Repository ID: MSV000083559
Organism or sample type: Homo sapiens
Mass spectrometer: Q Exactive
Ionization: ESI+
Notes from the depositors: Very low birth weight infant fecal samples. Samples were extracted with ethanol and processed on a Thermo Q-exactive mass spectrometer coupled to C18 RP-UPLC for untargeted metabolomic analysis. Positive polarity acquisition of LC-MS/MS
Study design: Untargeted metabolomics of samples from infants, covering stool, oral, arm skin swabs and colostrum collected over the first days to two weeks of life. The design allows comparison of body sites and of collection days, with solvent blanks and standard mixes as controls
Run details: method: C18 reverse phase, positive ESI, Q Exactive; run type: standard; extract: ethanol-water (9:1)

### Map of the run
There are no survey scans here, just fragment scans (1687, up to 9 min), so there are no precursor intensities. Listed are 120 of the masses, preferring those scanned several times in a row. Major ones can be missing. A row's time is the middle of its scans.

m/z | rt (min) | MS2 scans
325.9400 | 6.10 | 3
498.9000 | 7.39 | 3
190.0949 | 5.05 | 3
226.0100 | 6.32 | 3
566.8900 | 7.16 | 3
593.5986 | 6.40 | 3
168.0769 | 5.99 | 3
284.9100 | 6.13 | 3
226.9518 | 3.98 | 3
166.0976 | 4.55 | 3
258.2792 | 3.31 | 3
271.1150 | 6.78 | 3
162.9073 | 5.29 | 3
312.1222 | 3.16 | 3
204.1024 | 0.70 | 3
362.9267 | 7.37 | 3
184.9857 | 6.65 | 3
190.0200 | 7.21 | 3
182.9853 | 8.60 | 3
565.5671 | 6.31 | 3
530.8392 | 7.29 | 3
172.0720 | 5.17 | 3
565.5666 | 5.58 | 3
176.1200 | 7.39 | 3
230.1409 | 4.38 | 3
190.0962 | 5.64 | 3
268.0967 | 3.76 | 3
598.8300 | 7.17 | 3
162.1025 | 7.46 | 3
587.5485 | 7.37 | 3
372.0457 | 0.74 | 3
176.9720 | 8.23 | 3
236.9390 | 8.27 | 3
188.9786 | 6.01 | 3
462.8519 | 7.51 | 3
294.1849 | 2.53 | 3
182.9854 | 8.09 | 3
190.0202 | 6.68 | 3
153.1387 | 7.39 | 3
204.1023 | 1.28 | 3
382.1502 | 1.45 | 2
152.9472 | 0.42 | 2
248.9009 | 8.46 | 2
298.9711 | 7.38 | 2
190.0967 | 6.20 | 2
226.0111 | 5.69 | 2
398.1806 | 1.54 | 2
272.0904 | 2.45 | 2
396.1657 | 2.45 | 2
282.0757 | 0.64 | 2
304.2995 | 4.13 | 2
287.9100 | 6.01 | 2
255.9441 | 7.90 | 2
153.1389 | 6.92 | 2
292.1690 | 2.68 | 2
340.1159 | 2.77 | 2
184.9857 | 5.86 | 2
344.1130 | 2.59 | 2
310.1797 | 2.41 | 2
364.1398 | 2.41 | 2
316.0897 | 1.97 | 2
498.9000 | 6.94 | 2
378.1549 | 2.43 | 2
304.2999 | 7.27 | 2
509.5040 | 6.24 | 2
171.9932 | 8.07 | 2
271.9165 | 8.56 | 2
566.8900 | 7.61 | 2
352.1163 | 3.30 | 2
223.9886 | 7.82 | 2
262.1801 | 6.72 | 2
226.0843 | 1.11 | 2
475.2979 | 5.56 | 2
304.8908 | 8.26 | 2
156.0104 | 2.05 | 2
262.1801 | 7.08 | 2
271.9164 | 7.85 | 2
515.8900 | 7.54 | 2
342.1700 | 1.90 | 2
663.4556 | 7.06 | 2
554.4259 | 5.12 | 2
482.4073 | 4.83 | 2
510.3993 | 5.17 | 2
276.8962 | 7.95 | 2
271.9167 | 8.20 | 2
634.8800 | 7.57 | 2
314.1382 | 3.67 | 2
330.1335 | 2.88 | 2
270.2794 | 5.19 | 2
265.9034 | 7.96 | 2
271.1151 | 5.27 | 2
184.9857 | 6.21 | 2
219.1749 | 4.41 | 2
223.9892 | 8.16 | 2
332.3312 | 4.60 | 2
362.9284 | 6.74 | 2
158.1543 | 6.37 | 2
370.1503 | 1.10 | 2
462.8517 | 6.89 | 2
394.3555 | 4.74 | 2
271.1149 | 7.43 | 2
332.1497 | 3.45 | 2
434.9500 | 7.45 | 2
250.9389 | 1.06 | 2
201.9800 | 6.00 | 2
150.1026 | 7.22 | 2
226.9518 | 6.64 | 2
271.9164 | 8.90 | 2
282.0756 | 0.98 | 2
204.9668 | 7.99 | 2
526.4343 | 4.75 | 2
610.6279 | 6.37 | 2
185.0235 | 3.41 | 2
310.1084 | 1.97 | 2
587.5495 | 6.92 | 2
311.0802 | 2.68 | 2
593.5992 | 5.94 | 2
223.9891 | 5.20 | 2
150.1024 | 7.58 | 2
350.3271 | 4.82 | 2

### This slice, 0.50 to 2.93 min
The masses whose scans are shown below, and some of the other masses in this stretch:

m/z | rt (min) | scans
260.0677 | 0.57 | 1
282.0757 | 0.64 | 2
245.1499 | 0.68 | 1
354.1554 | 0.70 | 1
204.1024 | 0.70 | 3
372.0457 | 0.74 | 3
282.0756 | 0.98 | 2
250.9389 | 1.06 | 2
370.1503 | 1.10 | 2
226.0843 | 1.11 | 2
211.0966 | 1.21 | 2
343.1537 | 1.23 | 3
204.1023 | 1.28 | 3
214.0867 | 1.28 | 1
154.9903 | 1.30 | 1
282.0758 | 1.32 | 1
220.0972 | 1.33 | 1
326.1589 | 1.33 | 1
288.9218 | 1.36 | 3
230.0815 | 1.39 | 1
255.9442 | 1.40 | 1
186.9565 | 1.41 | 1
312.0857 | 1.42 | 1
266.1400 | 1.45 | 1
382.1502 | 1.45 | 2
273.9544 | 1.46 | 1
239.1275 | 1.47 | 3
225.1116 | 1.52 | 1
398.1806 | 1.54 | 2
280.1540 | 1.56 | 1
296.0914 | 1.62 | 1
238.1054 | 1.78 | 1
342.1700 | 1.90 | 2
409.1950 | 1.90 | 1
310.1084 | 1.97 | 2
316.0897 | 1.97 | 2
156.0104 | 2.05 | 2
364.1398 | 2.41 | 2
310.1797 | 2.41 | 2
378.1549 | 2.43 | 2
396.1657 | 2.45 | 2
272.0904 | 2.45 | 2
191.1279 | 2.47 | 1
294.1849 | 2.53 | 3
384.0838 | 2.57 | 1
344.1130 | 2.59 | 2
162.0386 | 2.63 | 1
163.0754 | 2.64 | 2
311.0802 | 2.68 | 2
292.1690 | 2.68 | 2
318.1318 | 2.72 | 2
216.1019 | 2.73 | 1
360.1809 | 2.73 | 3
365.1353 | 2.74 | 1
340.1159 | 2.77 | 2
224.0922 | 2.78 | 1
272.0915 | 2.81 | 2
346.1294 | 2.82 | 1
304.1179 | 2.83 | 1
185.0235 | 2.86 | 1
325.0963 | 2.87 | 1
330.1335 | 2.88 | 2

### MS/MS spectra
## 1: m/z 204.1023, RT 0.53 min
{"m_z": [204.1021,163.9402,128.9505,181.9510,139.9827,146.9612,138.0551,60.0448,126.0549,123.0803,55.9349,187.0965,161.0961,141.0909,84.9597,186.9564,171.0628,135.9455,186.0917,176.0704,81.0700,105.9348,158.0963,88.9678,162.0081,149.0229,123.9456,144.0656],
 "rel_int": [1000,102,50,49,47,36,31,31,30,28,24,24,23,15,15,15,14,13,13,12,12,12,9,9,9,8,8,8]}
Best ion formula, uncertain: C12H14NO2+. A better scan would help confirm this.

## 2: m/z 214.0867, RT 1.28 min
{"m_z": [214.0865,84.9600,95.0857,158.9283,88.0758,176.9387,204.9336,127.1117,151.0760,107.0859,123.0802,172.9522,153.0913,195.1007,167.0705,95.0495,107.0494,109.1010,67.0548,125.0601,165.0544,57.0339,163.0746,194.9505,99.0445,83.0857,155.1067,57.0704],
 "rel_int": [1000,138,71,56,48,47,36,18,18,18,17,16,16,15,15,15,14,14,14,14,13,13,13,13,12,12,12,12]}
Small ions: 88.0758 C4H10NO+, 67.0548 C5H7+, 57.0704 C4H9+.

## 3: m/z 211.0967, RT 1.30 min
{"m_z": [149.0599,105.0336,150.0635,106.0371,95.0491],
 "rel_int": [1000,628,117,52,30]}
Tentatively 2-(2-Hydroxyethoxy)ethyl benzoate, O=C(OCCOCCO)c1ccccc1 or a related isomer (C11H14O4, [M+H]+). Confidence 0.52. Class: Benzene and substituted derivatives.
Peak assignments:
105.0336 C7H5O+
149.0599 C9H9O2+
Possible structures for C11H14O4 [M+H]+ (probability):
2-(2-Hydroxyethoxy)ethyl benzoate, O=C(OCCOCCO)c1ccccc1 (0.44)
other (0.56)

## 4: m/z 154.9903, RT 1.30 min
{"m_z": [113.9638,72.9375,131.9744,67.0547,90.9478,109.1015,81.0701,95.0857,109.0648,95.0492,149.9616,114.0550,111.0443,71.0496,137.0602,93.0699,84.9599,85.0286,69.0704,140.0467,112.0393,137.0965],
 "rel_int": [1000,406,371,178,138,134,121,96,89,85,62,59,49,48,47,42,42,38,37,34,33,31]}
Probably not a sample metabolite as such: iron adduct ion, FeC4H7N2O+. Confidence 0.95.

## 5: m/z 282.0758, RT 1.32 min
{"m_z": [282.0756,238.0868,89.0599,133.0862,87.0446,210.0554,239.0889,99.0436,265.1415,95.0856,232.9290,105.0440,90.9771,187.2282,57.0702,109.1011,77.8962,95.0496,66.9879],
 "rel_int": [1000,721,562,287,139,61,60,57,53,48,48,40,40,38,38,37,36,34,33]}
Best ion formula, uncertain: C16H12NO4+.

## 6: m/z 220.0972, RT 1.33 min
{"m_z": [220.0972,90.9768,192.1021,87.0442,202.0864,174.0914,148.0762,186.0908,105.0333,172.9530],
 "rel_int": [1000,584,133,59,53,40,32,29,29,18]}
Best ion formula, uncertain: C12H14NO3+. A better scan would help confirm this.

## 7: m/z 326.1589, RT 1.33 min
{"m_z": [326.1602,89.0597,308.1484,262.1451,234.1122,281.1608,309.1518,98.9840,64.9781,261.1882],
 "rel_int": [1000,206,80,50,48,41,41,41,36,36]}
Likely formula C16H23NO6 ([M+H]+, ion C16H24NO6+). A better scan would help confirm this. Confidence 0.76.
Peak assignments:
89.0597 C4H9O2+
234.1122 C13H16NO3+
262.1451 C15H20NO3+
281.1608 C15H23NO4+•
308.1484 C16H22NO5+
326.1602 C16H24NO6+ precursor

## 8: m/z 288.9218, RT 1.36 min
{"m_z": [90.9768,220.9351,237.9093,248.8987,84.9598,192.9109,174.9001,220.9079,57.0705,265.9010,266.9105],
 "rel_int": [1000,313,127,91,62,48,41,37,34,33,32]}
Reads as inorganic or metal-containing ion. Confidence 0.80.

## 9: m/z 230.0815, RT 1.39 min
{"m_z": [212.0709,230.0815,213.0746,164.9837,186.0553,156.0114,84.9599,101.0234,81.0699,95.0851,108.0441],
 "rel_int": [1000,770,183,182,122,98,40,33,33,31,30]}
Best ion formula, uncertain: C13H12NO3+. Confidence 0.74.
Peak assignments:
186.0553 C11H8NO2+
212.0709 C13H10NO2+
230.0815 C13H12NO3+ precursor

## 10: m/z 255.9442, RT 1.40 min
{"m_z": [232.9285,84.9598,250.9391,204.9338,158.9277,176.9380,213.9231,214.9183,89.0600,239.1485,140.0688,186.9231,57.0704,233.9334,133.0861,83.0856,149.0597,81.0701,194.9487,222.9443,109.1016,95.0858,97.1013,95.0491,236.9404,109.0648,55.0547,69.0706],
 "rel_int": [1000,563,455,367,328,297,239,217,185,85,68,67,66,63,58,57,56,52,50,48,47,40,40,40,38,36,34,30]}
Reads as inorganic or metal-containing ion. Confidence 0.80.

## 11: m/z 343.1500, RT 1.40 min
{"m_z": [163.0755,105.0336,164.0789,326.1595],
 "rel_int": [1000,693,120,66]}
Formula candidates: C15H23N2O7+ 0.36.

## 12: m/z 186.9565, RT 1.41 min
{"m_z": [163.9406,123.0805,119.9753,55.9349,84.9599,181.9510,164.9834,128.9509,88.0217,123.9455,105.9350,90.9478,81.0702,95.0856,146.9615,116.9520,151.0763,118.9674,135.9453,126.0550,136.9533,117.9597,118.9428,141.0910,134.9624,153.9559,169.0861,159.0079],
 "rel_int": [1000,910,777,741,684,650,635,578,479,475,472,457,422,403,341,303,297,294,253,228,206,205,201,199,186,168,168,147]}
Reads as inorganic or metal-containing ion. Confidence 0.80.

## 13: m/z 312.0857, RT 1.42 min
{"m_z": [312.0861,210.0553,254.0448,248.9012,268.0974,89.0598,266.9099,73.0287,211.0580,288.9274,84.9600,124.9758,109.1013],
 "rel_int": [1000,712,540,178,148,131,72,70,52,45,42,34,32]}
Formula candidates: C17H14NO5+ 0.29. Small ions: 89.0598 C4H9O2+, 73.0287 C3H5O2+. Often a marker: 89.0598 (polyethylene glycol unit); isomers are possible.

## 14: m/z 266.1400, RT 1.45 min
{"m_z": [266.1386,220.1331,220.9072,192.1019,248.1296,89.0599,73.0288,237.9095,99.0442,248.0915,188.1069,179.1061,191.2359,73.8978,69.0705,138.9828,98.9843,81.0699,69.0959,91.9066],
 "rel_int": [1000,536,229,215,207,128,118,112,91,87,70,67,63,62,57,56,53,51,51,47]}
Best ion formula, uncertain: C14H20NO4+. Confidence 0.74.
Peak assignments:
69.0705 C5H9+
73.0288 C3H5O2+
81.0699 C6H9+
99.0442 C5H7O2+
179.1061 C11H15O2+
188.1069 C12H14NO+
192.1019 C11H14NO2+
220.1331 C13H18NO2+
248.1296 C14H18NO3+
266.1386 C14H20NO4+ precursor

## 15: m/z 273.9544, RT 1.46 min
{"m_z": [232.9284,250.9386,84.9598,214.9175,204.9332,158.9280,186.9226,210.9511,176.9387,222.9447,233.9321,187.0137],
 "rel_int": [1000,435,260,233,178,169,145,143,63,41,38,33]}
Reads as inorganic or metal-containing ion. Confidence 0.80.

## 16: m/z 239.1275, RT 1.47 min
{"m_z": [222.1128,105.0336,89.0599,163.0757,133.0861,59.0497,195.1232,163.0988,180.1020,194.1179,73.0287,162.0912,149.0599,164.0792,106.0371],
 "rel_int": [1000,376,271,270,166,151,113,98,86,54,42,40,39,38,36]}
Likely formula C13H18O4 ([M+H]+, ion C13H19O4+). Confidence 0.82.
Peak assignments:
59.0497 C3H7O+
73.0287 C3H5O2+
89.0599 C4H9O2+
105.0336 C7H5O+
133.0861 C6H13O3+
163.0757 C10H11O2+

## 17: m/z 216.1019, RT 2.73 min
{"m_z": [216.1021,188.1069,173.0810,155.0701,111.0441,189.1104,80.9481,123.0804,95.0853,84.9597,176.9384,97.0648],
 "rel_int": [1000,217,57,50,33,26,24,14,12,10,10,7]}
Best ion formula, uncertain: C13H14NO2+. Confidence 0.53.
Peak assignments:
95.0853 C7H11+
111.0441 C6H7O2+
123.0804 C8H11O+
188.1069 C12H14NO+
216.1021 C13H14NO2+ precursor

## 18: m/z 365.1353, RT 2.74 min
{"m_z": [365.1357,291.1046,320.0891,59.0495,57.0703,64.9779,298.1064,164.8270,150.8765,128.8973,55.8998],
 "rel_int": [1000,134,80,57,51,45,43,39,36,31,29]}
Best ion formula, uncertain: C20H22NaO5+. A better scan would help confirm this.

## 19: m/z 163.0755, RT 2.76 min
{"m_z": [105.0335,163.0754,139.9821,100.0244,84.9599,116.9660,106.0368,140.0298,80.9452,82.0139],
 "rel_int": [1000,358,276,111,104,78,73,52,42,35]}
The ion is C10H11O2+. A better scan would help confirm this. Confidence 0.96.
Peak assignments:
105.0335 C7H5O+
163.0754 C10H11O2+ precursor

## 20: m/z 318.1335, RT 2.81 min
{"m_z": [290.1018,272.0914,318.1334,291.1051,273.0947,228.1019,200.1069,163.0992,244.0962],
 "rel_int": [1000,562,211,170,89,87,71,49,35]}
Likely formula C17H19NO5 ([M+H]+, ion C17H20NO5+). Confidence 0.88.
Peak assignments:
200.1069 C13H14NO+
228.1019 C14H14NO2+
272.0914 C15H14NO4+
290.1018 C15H16NO5+
318.1334 C17H20NO5+ precursor

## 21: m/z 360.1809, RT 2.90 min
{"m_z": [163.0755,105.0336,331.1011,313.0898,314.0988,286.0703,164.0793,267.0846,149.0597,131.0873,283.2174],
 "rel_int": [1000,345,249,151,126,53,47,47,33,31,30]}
Likely formula C20H22O5 ([M+NH4]+, ion C20H26NO5+). A better scan would help confirm this. Confidence 0.84.
Peak assignments:
105.0336 C7H5O+
163.0755 C10H11O2+
Possible structures for C20H22O5 [M+NH4]+ (probability):
Di(propylene glycol) dibenzoate, CC(COCC(C)OC(=O)c1ccccc1)OC(=O)c1ccccc1 (0.25)
2-(2-benzoyloxypropoxy)propyl benzoate, CC(COC(=O)c1ccccc1)OCC(C)OC(=O)c1ccccc1 (0.11)
3-(3-benzoyloxypropoxy)propyl benzoate, O=C(OCCCOCCCOC(=O)c1ccccc1)c1ccccc1 (0.08)
2-(1-benzoyloxypropan-2-yloxy)propyl benzoate, CC(COC(=O)c1ccccc1)OC(C)COC(=O)c1ccccc1 (0.04)
other (0.52)

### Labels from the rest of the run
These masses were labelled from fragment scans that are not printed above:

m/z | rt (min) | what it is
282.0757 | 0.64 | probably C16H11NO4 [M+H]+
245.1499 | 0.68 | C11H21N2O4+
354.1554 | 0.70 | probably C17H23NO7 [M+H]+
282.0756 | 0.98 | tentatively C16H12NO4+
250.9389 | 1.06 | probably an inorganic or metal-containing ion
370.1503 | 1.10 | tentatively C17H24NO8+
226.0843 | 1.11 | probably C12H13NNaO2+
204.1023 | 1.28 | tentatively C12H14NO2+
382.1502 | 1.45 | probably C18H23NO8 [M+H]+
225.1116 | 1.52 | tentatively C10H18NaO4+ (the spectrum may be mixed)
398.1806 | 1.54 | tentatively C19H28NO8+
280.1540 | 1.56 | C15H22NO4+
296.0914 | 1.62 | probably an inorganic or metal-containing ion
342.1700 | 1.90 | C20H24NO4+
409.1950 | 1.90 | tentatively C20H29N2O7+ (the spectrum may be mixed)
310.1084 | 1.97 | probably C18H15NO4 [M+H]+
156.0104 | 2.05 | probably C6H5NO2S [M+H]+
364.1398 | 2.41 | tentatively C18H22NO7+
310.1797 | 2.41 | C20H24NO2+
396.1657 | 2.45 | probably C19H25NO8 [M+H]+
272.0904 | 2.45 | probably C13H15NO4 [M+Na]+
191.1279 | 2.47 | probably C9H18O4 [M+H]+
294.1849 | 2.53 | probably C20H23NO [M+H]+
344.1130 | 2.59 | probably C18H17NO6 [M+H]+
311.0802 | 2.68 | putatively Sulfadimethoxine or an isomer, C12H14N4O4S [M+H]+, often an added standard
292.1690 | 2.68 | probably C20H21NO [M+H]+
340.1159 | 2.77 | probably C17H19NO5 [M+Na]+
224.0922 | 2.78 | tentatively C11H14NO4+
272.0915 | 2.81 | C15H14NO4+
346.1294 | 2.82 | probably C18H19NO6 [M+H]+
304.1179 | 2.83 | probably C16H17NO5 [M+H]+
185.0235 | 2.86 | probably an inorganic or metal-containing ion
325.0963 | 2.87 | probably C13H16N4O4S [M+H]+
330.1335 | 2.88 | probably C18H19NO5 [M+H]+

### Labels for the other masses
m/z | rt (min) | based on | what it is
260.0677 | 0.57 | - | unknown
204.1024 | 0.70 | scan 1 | tentatively C12H14NO2+
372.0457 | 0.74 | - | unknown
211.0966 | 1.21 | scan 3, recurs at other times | tentatively 2-(2-Hydroxyethoxy)ethyl benzoate or an isomer, C11H14O4 [M+H]+, usually a lab contaminant (perhaps background, or a peak's tail)
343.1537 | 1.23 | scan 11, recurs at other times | unknown (perhaps background, or a peak's tail)
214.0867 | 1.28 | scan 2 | unknown
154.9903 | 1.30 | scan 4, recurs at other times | probably an iron adduct ion (perhaps background, or a peak's tail)
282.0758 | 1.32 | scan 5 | tentatively C16H12NO4+
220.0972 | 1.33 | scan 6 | tentatively C12H14NO3+
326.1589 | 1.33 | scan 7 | probably C16H23NO6 [M+H]+
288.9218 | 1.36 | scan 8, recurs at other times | probably an inorganic or metal-containing ion (perhaps background, or a peak's tail)
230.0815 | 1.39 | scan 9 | tentatively C13H12NO3+
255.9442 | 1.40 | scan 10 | probably an inorganic or metal-containing ion
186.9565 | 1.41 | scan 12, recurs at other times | probably an inorganic or metal-containing ion (perhaps background, or a peak's tail)
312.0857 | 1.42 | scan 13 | unknown
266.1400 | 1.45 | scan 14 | tentatively C14H20NO4+
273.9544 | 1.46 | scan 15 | probably an inorganic or metal-containing ion
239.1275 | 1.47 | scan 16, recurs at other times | probably C13H18O4 [M+H]+ (perhaps background, or a peak's tail)
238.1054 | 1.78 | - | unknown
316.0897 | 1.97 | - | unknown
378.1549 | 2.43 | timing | probably [M+H-H2O]+ of the molecule that gives 396.1657 (C19H25NO8)
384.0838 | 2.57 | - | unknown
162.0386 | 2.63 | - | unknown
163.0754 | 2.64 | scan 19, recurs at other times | probably C10H11O2+ (perhaps background, or a peak's tail)
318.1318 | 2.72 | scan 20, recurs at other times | probably C17H19NO5 [M+H]+ (perhaps background, or a peak's tail)
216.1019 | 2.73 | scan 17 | tentatively C13H14NO2+
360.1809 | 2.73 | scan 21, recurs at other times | probably C20H22O5 [M+NH4]+ (perhaps background, or a peak's tail)
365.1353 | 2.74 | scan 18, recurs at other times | tentatively C20H22NaO5+ (perhaps background, or a peak's tail)

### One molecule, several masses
- At 2.45 min, 2 masses probably come from one molecule, C19H25NO8: 396.1657 [M+H]+ and 378.1549 [M+H-H2O]+.